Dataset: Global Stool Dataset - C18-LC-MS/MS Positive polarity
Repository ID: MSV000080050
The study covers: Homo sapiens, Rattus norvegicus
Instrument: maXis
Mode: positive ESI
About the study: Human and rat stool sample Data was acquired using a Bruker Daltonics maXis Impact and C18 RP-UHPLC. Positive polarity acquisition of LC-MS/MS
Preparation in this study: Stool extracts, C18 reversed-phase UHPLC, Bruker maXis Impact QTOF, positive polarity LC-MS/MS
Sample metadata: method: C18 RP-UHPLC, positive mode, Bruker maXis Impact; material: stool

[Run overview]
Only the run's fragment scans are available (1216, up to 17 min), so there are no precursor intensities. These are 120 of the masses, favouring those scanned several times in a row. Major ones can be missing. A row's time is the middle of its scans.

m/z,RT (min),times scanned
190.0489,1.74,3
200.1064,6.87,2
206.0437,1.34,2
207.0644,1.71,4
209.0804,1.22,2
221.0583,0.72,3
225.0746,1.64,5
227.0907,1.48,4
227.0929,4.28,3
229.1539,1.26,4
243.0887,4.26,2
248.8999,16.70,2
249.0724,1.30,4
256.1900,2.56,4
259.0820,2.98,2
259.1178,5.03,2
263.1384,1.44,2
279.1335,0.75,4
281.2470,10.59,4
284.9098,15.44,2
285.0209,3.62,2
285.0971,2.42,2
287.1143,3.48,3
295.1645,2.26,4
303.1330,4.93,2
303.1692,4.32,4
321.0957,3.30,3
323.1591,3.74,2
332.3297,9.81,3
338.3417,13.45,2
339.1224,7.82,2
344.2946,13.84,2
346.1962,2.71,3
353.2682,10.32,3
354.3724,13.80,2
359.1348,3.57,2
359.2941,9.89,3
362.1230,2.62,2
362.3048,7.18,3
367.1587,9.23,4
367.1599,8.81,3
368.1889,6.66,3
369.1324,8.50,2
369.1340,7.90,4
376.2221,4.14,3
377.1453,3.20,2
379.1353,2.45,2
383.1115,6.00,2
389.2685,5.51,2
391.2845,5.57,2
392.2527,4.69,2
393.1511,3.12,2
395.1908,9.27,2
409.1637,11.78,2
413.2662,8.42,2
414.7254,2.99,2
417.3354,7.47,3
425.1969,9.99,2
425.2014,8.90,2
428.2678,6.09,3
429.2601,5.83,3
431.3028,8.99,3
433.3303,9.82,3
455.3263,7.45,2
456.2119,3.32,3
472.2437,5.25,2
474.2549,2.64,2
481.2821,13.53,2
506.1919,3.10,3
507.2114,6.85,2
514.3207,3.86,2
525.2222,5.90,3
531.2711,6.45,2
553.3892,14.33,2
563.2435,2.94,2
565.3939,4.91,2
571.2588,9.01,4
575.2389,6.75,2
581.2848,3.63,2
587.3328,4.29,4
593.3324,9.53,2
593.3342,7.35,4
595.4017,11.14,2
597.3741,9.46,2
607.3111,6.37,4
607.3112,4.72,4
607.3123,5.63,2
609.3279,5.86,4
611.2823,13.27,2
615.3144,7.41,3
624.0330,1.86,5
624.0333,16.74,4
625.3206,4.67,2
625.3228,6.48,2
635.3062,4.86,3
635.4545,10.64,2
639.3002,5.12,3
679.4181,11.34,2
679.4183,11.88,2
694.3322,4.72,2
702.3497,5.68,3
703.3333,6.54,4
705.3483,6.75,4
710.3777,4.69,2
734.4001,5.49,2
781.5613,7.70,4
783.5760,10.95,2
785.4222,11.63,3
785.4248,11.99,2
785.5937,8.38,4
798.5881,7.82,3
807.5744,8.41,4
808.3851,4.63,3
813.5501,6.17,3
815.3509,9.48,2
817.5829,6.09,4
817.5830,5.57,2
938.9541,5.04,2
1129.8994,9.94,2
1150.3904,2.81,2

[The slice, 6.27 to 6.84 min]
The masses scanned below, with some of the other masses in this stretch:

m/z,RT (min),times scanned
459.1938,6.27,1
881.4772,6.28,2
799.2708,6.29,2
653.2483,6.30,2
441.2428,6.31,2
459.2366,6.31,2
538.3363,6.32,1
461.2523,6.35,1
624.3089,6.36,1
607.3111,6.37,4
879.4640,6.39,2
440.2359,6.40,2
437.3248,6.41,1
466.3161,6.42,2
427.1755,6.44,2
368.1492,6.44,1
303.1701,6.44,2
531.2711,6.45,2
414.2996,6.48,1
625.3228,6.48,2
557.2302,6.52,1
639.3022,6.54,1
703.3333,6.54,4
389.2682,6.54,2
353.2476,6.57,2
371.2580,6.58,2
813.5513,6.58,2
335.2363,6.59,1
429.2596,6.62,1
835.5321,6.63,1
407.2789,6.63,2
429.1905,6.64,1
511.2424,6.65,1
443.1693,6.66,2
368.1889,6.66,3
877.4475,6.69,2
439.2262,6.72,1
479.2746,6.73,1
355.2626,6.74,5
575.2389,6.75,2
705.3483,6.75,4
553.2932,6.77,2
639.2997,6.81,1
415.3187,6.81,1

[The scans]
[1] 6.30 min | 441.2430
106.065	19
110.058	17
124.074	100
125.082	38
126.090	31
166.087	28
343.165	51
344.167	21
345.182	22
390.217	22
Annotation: Fragments with one fitting formula: 106.065 C7H8N+.

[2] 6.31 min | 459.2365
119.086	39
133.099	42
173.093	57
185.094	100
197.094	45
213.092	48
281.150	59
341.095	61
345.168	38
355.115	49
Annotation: Peaks explained: 345.168 C20H25O5+, 119.086 C9H11+. Best ion formula, uncertain: C26H35O7+.

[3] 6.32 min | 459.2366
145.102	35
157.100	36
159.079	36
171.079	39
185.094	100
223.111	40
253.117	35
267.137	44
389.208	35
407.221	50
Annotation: Assigned product ions: 267.137 C18H19O2+, 223.111 C16H15O+, 185.094 C13H13O+. Best ion formula, uncertain: C26H35O7+. Estimated probability 0.84.

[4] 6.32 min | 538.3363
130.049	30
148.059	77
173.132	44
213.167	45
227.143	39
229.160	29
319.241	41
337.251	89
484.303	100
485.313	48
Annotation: Neutral losses: 3 H2O to 484.303. [M+H]+ of C29H47NO8; probably Glu-CA, CC(CCC(=O)NC(CCC(=O)O)C(=O)O)C1CCC2C3C(O)CC4CC(O)CCC4(C)C3CC(O)C12C or a near isomer.

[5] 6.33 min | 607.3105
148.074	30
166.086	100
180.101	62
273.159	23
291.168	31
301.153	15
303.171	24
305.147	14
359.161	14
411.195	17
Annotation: C33H43N4O7+; most likely C33H42N4O7 as [M+H]+. No structure assigned. Estimated probability 0.87. Likely class: Tetrapyrroles and derivatives.

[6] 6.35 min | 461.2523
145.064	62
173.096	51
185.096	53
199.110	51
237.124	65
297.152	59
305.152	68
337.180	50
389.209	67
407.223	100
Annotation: Fragments: 389.209 C26H29O3+, 145.064 C10H9O+. Best ion formula, uncertain: C26H37O7+.

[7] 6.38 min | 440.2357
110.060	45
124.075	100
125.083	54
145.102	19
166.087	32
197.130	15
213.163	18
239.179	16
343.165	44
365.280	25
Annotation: Fragments with one fitting formula: 124.075 C7H10NO+, 110.060 C6H8NO+.

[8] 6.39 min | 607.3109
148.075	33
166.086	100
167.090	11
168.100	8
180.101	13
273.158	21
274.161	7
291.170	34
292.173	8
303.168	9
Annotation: Fragments: 291.170 C16H23N2O3+, 166.086 C9H12NO2+. C33H43N4O7+; most likely C33H42N4O7 as [M+H]+. No structure assigned. Estimated probability 0.71.

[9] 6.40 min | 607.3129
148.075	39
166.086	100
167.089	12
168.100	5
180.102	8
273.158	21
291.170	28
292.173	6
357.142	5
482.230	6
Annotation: C33H43N4O7+; most likely C33H42N4O7 as [M+H]+. No structure assigned. Estimated probability 0.72. Likely class: Tetrapyrroles and derivatives.

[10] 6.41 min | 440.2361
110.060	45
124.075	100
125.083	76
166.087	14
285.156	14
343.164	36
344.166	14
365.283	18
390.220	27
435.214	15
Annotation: Fragments with one fitting formula: 124.075 C7H10NO+, 110.060 C6H8NO+.

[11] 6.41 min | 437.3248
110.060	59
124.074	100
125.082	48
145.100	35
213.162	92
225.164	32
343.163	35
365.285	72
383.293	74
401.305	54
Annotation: Neutral losses: 3 H2O to 383.293. Peaks explained: 383.293 C26H39O2+, 213.162 C16H21+. Best ion formula, uncertain: C26H45O5+. Some main peaks are unassigned, so the spectrum may be mixed.

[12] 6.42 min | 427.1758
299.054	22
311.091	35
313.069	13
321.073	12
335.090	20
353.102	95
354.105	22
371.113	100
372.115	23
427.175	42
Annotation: Neutral losses: C4H8 to 371.113. C24H27O7+; most likely C24H26O7 as [M+H]+. No structure assigned. Estimated probability 0.79.

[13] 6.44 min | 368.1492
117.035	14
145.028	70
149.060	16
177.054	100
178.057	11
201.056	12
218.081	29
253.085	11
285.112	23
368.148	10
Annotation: C21H22NO5+; most likely C21H21NO5 as [M+H]+. No structure assigned. Estimated probability 0.79.
Candidates for C21H21NO5 [M+H]+, with the chance of each:
- COc1cc(C=CC(=O)OCC(=O)N2CCc3ccccc3C2)ccc1O: 7%
- COc1cc(C=CC(=O)OCC(=O)N2c3ccccc3CC2C)ccc1O: 4%
- COc1cc(C=CC(=O)OCC(=O)Nc2ccc3c(c2)CCC3)ccc1O: 3%
- not listed: 86%

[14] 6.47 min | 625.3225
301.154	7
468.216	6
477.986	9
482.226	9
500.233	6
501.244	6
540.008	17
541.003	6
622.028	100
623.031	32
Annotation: Best ion formula, uncertain: C33H45N4O8+. The call may need more than this one scan. Some main peaks are unassigned, so the spectrum may be mixed.

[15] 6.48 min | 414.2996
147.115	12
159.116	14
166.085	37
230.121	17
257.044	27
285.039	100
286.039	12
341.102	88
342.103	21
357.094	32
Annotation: Best ion formula, uncertain: C26H40NO3+. Some main peaks are unassigned, so the spectrum may be mixed.

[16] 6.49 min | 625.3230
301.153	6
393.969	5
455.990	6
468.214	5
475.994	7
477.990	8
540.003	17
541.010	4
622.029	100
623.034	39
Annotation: Best ion formula, uncertain: C33H45N4O8+. The call may need more than this one scan. Some main peaks are unassigned, so the spectrum may be mixed.

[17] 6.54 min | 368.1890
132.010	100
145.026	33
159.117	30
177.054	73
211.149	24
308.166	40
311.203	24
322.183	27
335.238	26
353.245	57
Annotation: Neutral losses: CH2O2 to 322.183, C2H4O2 to 308.166. Assigned ions: 322.183 C18H28NO2S+, 308.166 C17H26NO2S+, 177.054 C10H9O3+, 132.010 C4H6NO2S+. Best ion formula, uncertain: C19H30NO4S+.

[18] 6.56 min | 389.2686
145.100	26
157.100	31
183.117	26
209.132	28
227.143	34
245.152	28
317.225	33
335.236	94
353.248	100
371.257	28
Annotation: Neutral losses: H2O to 371.257, 3 H2O to 335.236. Fragments: 335.236 C24H31O+, 317.225 C24H29+, 245.152 C16H21O2+, 227.143 C16H19O+, 209.132 C16H17+, 157.100 C12H13+. Composition C24H37O4+; not identified further. Estimated probability 1.00.

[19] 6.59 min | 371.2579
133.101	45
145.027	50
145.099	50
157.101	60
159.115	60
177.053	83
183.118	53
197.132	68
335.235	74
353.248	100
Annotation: Neutral losses: 2 H2O to 335.235. Composition C24H35O3+; not identified further. May be an in-source fragment.

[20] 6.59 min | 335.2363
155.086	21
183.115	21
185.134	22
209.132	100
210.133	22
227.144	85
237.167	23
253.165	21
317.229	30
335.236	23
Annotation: Composition C24H31O+; not identified further. May be an in-source fragment. Some main peaks are unassigned, so the spectrum may be mixed.

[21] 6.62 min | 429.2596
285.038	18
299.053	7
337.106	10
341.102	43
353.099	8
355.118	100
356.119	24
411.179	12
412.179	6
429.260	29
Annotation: Best ion formula, uncertain: C24H38NaO5+. A better scan would help confirm this. Some main peaks are unassigned, so the spectrum may be mixed.

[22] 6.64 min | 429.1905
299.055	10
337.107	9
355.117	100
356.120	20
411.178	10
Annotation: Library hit: garcinone D; C24H28O7; [M+H]+; COc1c(O)cc2oc3cc(O)c(CC=C(C)C)c(O)c3c(=O)c2c1CCC(C)(C)O. The isomer COc1c(O)cc2oc3cc(O)c(CCC(C)(C)O)c(O)c3c(=O)c2c1C=CC(C)C fits about as well.

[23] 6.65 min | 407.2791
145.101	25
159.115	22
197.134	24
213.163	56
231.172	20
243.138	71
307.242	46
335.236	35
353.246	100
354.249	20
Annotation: Neutral losses: 3 H2O to 353.246. Tentatively 3-alpha-7-beta-12-keto, CC(CCC(=O)O)C1CCC2C3C(O)CC4CC(O)CCC4(C)C3CC(=O)C12C (C24H38O5, [M+H]+).

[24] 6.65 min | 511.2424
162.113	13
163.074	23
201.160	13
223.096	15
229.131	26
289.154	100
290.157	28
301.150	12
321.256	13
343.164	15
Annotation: Best ion formula, uncertain: C28H35N2O7+. Estimated probability 0.54.

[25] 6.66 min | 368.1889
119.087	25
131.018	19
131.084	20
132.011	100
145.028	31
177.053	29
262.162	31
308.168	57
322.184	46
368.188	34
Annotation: Neutral losses: CH2O2 to 322.184, C2H4O2 to 308.168. Peaks explained: 308.168 C17H26NO2S+, 132.011 C4H6NO2S+. C19H30NO4S+; most likely C19H29NO4S as [M+H]+. No structure assigned. Estimated probability 0.87.

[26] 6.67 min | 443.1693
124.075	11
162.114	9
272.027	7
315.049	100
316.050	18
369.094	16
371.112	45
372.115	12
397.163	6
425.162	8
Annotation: Fragments with one fitting formula: 124.075 C7H10NO+.

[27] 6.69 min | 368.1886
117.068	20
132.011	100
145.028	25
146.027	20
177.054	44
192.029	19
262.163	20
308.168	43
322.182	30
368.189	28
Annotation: Neutral losses: CH2O2 to 322.182, C2H4O2 to 308.168. C19H30NO4S+; most likely C19H29NO4S as [M+H]+. No structure assigned. Estimated probability 0.85.

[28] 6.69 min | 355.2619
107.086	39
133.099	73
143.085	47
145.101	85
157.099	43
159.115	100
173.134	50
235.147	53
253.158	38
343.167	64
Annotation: Assigned ions: 145.101 C11H13+, 143.085 C11H11+. Composition C24H35O2+; not identified further. Some main peaks are unassigned, so the spectrum may be mixed.

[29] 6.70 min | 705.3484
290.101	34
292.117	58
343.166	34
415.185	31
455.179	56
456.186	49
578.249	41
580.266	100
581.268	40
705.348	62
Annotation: Best ion formula, uncertain: C38H49N4O9+. Another ion of the same compound would help confirm this. Estimated probability 0.65.

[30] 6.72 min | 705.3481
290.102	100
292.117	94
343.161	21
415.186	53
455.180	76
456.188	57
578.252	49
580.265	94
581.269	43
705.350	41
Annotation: Best ion formula, uncertain: C38H49N4O9+. Another ion of the same compound would help confirm this. Estimated probability 0.69.

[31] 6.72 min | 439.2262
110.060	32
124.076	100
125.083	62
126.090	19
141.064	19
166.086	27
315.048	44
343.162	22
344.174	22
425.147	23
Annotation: Fragments with one fitting formula: 166.086 C9H12NO2+, 110.060 C6H8NO+.

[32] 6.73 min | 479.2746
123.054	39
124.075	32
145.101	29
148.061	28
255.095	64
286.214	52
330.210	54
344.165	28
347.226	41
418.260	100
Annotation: Best ion formula, uncertain: C25H39N2O7+. A better scan would help confirm this.

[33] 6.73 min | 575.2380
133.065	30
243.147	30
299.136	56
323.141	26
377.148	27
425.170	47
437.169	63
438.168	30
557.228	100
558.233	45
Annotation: Neutral losses: H2O to 557.228. Tentative formulas, best first: C24H39N4O10S+ 0.13.

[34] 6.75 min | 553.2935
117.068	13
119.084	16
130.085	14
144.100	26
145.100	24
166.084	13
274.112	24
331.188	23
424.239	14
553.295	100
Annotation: Best ion formula, uncertain: C28H45N2O7S+. Another ion of the same compound would help confirm this. Estimated probability 0.52.

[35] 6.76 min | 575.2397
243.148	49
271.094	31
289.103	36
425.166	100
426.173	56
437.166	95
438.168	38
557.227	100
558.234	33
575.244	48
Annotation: Neutral losses: H2O to 557.227.

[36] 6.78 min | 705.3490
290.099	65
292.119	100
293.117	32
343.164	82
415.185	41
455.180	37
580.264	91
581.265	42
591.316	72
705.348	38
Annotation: Best ion formula, uncertain: C38H49N4O9+. Another ion of the same compound would help confirm this. Estimated probability 0.68.

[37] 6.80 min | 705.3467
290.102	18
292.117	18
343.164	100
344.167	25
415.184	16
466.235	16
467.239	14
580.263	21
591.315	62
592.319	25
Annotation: Best ion formula, uncertain: C38H49N4O9+. Another ion of the same compound would help confirm this. Estimated probability 0.60.

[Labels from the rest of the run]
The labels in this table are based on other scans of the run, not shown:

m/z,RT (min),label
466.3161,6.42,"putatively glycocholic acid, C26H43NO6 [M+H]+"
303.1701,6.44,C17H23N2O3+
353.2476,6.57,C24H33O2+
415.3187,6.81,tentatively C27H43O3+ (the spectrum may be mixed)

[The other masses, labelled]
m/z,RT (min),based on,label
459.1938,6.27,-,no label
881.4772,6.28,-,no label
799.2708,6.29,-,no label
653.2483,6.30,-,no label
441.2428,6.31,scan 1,no label
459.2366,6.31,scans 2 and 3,tentatively C26H35O7+
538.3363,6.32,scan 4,"likely Glu-CA or an isomer, C29H47NO8 [M+H]+"
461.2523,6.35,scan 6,tentatively C26H37O7+
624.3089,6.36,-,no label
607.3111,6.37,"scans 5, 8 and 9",probably C33H42N4O7 [M+H]+
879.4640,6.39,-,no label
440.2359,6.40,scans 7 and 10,no label
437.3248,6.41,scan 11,tentatively C26H45O5+ (the spectrum may be mixed)
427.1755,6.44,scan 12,probably C24H26O7 [M+H]+
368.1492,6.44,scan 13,probably C21H21NO5 [M+H]+
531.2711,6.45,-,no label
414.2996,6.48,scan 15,tentatively C26H40NO3+ (the spectrum may be mixed)
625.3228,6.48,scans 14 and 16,tentatively C33H45N4O8+ (the spectrum may be mixed)
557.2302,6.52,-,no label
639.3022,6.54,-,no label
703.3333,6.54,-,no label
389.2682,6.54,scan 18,C24H37O4+
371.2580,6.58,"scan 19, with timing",probably [M+H-2H2O]+ of the molecule that gives 407.2789 (tentatively 3-alpha-7-beta-12-keto)
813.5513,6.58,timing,probably [2M+H]+ of the molecule that gives 407.2789 (tentatively 3-alpha-7-beta-12-keto)
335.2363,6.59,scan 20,probably C24H31O+ (the spectrum may be mixed)
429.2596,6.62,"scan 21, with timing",probably [M+Na]+ of the molecule that gives 407.2789 (tentatively 3-alpha-7-beta-12-keto)
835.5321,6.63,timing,probably [2M+Na]+ of the molecule that gives 407.2789 (tentatively 3-alpha-7-beta-12-keto)
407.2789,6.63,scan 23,"tentatively 3-alpha-7-beta-12-keto, C24H38O5 [M+H]+"
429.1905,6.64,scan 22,"putatively garcinone D or an isomer, C24H28O7 [M+H]+"
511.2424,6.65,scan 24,tentatively C28H35N2O7+
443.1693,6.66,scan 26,no label
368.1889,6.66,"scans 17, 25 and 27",probably C19H29NO4S [M+H]+
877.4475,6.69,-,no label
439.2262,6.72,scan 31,no label
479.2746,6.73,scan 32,tentatively C25H39N2O7+
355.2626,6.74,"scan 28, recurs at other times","probably C24H35O2+ (the spectrum may be mixed) (perhaps background, or a peak's tail)"
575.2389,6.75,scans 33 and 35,no label
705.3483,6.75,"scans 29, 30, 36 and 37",tentatively C38H49N4O9+
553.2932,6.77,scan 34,tentatively C28H45N2O7S+
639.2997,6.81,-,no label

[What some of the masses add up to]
- At 6.63 min, 5 masses probably come from one molecule, tentatively 3-alpha-7-beta-12-keto (C24H38O5): 407.2789 [M+H]+, 429.2596 [M+Na]+, 371.2580 [M+H-2H2O]+, 813.5513 [2M+H]+ and 835.5321 [2M+Na]+.